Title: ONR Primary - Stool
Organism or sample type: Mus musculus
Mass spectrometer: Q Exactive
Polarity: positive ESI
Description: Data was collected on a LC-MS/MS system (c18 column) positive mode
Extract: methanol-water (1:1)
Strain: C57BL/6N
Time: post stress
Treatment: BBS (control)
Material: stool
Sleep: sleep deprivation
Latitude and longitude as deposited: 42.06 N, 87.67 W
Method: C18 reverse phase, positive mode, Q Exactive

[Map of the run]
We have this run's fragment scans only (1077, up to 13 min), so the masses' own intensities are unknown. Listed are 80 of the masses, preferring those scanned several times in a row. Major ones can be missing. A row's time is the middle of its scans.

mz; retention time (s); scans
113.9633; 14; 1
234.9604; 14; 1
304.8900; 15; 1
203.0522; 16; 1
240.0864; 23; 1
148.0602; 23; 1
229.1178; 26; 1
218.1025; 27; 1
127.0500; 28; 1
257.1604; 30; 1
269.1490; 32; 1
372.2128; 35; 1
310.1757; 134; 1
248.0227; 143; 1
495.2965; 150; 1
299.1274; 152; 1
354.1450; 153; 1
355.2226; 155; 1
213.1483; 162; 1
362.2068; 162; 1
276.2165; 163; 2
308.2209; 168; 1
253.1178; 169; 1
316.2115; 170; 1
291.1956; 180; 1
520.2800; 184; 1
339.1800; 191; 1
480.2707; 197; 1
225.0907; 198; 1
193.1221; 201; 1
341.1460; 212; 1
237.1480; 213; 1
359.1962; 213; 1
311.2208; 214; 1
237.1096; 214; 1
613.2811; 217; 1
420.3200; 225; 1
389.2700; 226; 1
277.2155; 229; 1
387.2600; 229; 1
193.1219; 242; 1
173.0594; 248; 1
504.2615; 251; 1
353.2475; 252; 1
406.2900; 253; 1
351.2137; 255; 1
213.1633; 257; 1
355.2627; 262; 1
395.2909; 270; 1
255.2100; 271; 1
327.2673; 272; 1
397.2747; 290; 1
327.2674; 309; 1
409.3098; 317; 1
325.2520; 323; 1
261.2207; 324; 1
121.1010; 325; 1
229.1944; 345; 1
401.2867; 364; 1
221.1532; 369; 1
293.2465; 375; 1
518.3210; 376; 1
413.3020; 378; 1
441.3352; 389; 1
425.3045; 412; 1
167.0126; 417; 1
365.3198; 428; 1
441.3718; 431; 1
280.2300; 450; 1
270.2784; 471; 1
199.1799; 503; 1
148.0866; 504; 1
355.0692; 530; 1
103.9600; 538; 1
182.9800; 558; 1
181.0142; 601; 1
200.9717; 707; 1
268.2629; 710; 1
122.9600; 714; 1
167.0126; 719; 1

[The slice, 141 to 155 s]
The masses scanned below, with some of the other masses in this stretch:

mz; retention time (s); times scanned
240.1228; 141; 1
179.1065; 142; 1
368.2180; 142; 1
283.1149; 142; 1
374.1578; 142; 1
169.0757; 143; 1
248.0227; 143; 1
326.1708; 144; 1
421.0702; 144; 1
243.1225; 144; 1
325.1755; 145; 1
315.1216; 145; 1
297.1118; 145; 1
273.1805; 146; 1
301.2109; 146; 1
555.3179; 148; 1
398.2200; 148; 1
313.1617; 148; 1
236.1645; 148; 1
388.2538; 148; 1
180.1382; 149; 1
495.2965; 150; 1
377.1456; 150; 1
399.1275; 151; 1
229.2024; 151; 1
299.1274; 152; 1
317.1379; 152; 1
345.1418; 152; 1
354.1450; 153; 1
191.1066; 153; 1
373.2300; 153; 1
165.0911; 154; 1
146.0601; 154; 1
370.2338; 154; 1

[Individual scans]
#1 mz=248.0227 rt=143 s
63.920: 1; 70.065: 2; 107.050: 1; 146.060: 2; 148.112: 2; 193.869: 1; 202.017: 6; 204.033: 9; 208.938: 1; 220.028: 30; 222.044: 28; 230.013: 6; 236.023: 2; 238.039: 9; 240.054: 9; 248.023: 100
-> Likely calcium adduct ion: CaC10H10NO4+. (p = 0.82)

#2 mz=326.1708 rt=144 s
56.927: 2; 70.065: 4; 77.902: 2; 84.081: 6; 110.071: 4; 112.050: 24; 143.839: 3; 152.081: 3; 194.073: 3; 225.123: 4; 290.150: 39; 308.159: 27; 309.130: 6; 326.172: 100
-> Best ion formula, uncertain: C15H24N3O5+. This scan alone may not settle the call. (p = 0.72).
Ranked candidates for C15H23N3O5 [M+H]+: O=C(O)CCCCCCCC(=O)NC(Cc1cnc[nH]1)C(=O)O (in silico) (10%) | none of these (90%)
Assigned peaks: 326.172: C15H24N3O5+ (precursor) | 308.159: C15H22N3O4+ (loss of H2O) | 290.150: C15H20N3O3+ (loss of 2 H2O) | 225.123: C11H17N2O3+ | 152.081: C7H10N3O+ | 112.050: C4H6N3O+ | 110.071: C5H8N3+ | 84.081: C5H10N+ | 70.065: C4H8N+

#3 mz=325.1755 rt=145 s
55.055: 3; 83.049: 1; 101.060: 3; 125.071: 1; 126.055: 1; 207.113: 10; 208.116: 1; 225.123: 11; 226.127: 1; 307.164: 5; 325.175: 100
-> C16H25N2O5+; most likely C16H24N2O5 as [M+H]+. No structure assigned. This scan alone may not settle the call. (p = 0.73).
Assigned peaks: 325.175: C16H25N2O5+ (precursor) | 307.164: C16H23N2O4+ (loss of H2O) | 225.123: C11H17N2O3+ | 207.113: C11H15N2O2+ | 126.055: C6H8NO2+ | 125.071: C6H9N2O+ | 101.060: C5H9O2+ | 83.049: C5H7O+ | 55.055: C4H7+

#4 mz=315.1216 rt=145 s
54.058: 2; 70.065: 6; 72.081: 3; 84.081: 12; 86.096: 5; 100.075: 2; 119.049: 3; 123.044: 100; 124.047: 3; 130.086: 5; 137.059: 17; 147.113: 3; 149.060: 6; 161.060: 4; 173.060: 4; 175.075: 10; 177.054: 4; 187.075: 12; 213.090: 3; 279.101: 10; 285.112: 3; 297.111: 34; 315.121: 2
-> Precursor loses H2O to 297.111. Low-mass fragments fit 123.044 C7H7O2+, 84.081 C5H10N+, 70.065 C4H8N+.

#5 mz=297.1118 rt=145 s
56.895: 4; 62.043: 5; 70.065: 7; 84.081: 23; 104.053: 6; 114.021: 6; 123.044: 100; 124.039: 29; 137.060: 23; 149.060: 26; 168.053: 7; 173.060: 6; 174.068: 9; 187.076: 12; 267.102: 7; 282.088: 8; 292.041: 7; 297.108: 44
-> Low-mass fragments fit 124.039 C6H6NO2+, 123.044 C7H7O2+, 84.081 C5H10N+, 70.065 C4H8N+.

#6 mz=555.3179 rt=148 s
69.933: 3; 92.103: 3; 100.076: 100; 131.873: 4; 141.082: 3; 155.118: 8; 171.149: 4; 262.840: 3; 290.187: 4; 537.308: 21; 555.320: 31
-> Best ion formula, uncertain: C30H43N4O6+. This scan alone may not settle the call. (p = 0.67).
Assigned peaks: 555.320: C30H43N4O6+ (precursor) | 537.308: C30H41N4O5+ (loss of H2O) | 155.118: C8H15N2O+ | 100.076: C5H10NO+

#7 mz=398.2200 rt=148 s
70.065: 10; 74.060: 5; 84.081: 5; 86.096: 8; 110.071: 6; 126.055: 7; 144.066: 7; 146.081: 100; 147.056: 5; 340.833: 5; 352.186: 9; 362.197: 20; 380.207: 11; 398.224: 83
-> Low-mass fragments fit 146.081 C6H12NO3+, 144.066 C6H10NO3+, 126.055 C6H8NO2+, 86.096 C5H12N+, 84.081 C5H10N+, 70.065 C4H8N+.

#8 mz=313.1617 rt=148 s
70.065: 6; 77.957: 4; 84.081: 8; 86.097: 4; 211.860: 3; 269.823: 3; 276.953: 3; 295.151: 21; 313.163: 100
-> Precursor loses H2O to 295.151. Low-mass fragments fit 86.097 C5H12N+, 84.081 C5H10N+, 70.065 C4H8N+.

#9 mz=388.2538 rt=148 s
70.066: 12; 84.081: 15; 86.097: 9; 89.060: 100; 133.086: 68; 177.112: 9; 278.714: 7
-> [M+NH4]+ of C16H34O9, probably Octaethylene glycol, OCCOCCOCCOCCOCCOCCOCCOCCO. (p = 0.89). Likely class: Organooxygen compounds.
Ranked candidates for C16H34O9 [M+NH4]+: Octaethylene glycol, OCCOCCOCCOCCOCCOCCOCCOCCO (89%) | none of these (11%)
Assigned peaks: 177.112: C8H17O4+ | 133.086: C6H13O3+ | 89.060: C4H9O2+

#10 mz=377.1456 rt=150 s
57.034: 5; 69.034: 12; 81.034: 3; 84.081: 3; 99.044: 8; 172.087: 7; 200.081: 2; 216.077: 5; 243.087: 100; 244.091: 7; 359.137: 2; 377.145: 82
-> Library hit: Riboflavin; C17H20N4O6; [M+H]+; Cc1cc2nc3c(O)nc(=O)nc-3n(CC(O)C(O)C(O)CO)c2cc1C.
Assigned peaks: 377.145: C17H21N4O6+ (precursor) | 243.087: C12H11N4O2+ | 216.077: C11H10N3O2+ | 200.081: C11H10N3O+ | 172.087: C10H10N3+ | 99.044: C5H7O2+ | 81.034: C5H5O+ | 69.034: C4H5O+ | 57.034: C3H5O+

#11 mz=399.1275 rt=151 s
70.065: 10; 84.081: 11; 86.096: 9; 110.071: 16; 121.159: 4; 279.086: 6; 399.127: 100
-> Elutes with scan 10, and together they fit one molecule, C17H20N4O6, as [M+H]+ there and [M+Na]+ here. [M+Na]+ of C17H20N4O6; best candidate, uncertain: Riboflavin, Cc1cc2nc3c(=O)[nH]c(=O)nc-3n(CC(O)C(O)C(O)CO)c2cc1C. (p = 0.70).
Ranked candidates for C17H20N4O6 [M+Na]+: Riboflavin, Cc1cc2nc3c(=O)[nH]c(=O)nc-3n(CC(O)C(O)C(O)CO)c2cc1C (70%) | none of these (30%)
Assigned peaks: 399.127: C17H20N4NaO6+ (precursor) | 110.071: C5H8N3+ | 86.096: C5H12N+ | 84.081: C5H10N+ | 70.065: C4H8N+

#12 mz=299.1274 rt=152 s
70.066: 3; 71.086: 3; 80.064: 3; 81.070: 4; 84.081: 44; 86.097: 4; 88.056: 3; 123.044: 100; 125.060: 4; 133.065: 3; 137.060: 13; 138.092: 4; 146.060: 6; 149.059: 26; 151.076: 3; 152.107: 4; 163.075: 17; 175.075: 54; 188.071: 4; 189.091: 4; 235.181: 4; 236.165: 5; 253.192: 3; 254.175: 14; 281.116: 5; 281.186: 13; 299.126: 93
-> Low-mass fragments fit 137.060 C8H9O2+, 123.044 C7H7O2+, 84.081 C5H10N+.

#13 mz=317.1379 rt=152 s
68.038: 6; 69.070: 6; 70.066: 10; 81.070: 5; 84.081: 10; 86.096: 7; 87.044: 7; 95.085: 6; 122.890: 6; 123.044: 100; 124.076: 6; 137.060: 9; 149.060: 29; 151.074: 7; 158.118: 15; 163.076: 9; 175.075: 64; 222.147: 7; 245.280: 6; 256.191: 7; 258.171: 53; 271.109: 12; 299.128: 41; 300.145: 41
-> Precursor loses H2O to 299.128. Low-mass fragments fit 158.118 C8H16NO2+, 137.060 C8H9O2+, 124.076 C7H10NO+, 123.044 C7H7O2+, 95.085 C7H11+, 87.044 C4H7O2+, 86.096 C5H12N+, 84.081 C5H10N+, 81.070 C6H9+, 70.066 C4H8N+, 69.070 C5H9+.

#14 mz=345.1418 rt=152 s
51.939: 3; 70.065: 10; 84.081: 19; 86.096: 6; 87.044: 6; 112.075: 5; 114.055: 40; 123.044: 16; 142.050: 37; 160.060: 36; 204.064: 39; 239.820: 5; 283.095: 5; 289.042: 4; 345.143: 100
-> Low-mass fragments fit 142.050 C6H8NO3+, 123.044 C7H7O2+, 114.055 C5H8NO2+, 87.044 C4H7O2+, 86.096 C5H12N+, 84.081 C5H10N+, 70.065 C4H8N+.

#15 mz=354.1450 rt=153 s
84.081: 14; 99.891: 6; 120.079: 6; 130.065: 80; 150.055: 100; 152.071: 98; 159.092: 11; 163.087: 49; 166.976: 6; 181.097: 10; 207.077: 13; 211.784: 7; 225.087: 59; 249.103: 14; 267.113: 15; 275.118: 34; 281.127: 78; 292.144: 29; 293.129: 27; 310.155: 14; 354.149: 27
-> C19H20N3O4+; most likely C19H19N3O4 as [M+H]+. No structure assigned. (p = 0.86).
Ranked candidates for C19H19N3O4 [M+H]+: Cc1ncc(CO)c(C2NC(C(=O)O)Cc3c2[nH]c2ccccc32)c1O (46%) | Cc1ncc(CO)c(C=NC(Cc2c[nH]c3ccccc23)C(=O)O)c1O (9%) | O=C(O)C1=CC(=CC=NC(Cc2c[nH]c3ccccc23)C(=O)O)CCN1 (3%) | none of these (42%)
Assigned peaks: 310.155: C18H20N3O2+ (loss of CO2) | 293.129: C18H17N2O2+ (loss of CH3NO2) | 292.144: C18H18N3O+ (loss of CH2O3) | 281.127: C17H17N2O2+ (loss of C2H3NO2) | 275.118: C18H15N2O+ (loss of CH5NO3) | 267.113: C16H15N2O2+ (loss of C3H5NO2) | 249.103: C16H13N2O+ | 225.087: C10H13N2O4+ | 207.077: C10H11N2O3+ | 181.097: C9H13N2O2+ | 163.087: C9H11N2O+ | 159.092: C10H11N2+ | 152.071: C8H10NO2+ | 150.055: C8H8NO2+ | 130.065: C9H8N+ | 84.081: C5H10N+

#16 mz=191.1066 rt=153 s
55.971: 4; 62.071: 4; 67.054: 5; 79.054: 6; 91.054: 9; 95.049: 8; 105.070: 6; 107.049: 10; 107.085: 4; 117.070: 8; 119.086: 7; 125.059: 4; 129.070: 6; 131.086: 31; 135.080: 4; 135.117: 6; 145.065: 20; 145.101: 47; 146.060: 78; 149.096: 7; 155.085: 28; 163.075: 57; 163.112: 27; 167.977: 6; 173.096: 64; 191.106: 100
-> Ion formula C12H15O2+; adduct and structure open. (p = 1.00).
Assigned peaks: 191.106: C12H15O2+ (precursor) | 173.096: C12H13O+ (loss of H2O) | 163.112: C11H15O+ (loss of CO) | 163.075: C10H11O2+ (loss of C2H4) | 155.085: C12H11+ (loss of 2 H2O) | 149.096: C10H13O+ (loss of C2H2O) | 145.101: C11H13+ (loss of CH2O2) | 145.065: C10H9O+ (loss of C2H6O) | 135.117: C10H15+ (loss of C2O2) | 135.080: C9H11O+ (loss of C3H4O) | 131.086: C10H11+ (loss of C2H4O2) | 129.070: C10H9+ (loss of C2H6O2) | 125.059: C7H9O2+ (loss of C5H6) | 119.086: C9H11+ (loss of C3H4O2) | 117.070: C9H9+ (loss of C3H6O2) | 107.085: C8H11+ (loss of C4H4O2) | 107.049: C7H7O+ (loss of C5H8O) | 105.070: C8H9+ (loss of C4H6O2) | 95.049: C6H7O+ (loss of C6H8O) | 91.054: C7H7+ | 79.054: C6H7+ | 67.054: C5H7+

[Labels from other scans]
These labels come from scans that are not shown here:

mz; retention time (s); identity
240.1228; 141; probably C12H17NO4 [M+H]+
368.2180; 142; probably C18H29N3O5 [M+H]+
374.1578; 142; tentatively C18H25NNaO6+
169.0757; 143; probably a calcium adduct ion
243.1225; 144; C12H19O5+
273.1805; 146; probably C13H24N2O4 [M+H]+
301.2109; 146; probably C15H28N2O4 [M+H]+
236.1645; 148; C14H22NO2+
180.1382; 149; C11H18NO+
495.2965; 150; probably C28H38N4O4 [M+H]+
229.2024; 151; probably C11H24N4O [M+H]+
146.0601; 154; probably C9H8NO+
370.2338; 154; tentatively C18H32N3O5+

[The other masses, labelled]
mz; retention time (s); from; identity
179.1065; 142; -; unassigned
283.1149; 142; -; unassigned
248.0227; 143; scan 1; probably a calcium adduct ion
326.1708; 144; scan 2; tentatively C15H24N3O5+
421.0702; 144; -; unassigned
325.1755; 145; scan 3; probably C16H24N2O5 [M+H]+
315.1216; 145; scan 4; unassigned
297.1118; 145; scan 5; unassigned
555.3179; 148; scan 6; tentatively C30H43N4O6+
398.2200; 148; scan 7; unassigned
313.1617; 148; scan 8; unassigned
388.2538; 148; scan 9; likely Octaethylene glycol, C16H34O9 [M+NH4]+, usually a lab contaminant
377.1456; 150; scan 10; putatively Riboflavin, C17H20N4O6 [M+H]+
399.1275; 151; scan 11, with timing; probably [M+Na]+ of the molecule that gives 377.1456 (putatively Riboflavin)
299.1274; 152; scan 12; unassigned
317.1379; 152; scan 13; unassigned
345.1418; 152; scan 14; unassigned
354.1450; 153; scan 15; probably C19H19N3O4 [M+H]+
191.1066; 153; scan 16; C12H15O2+
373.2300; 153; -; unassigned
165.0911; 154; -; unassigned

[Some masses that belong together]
- At 150 s, 2 masses probably come from one molecule, putatively Riboflavin (C17H20N4O6): 377.1456 [M+H]+ and 399.1275 [M+Na]+.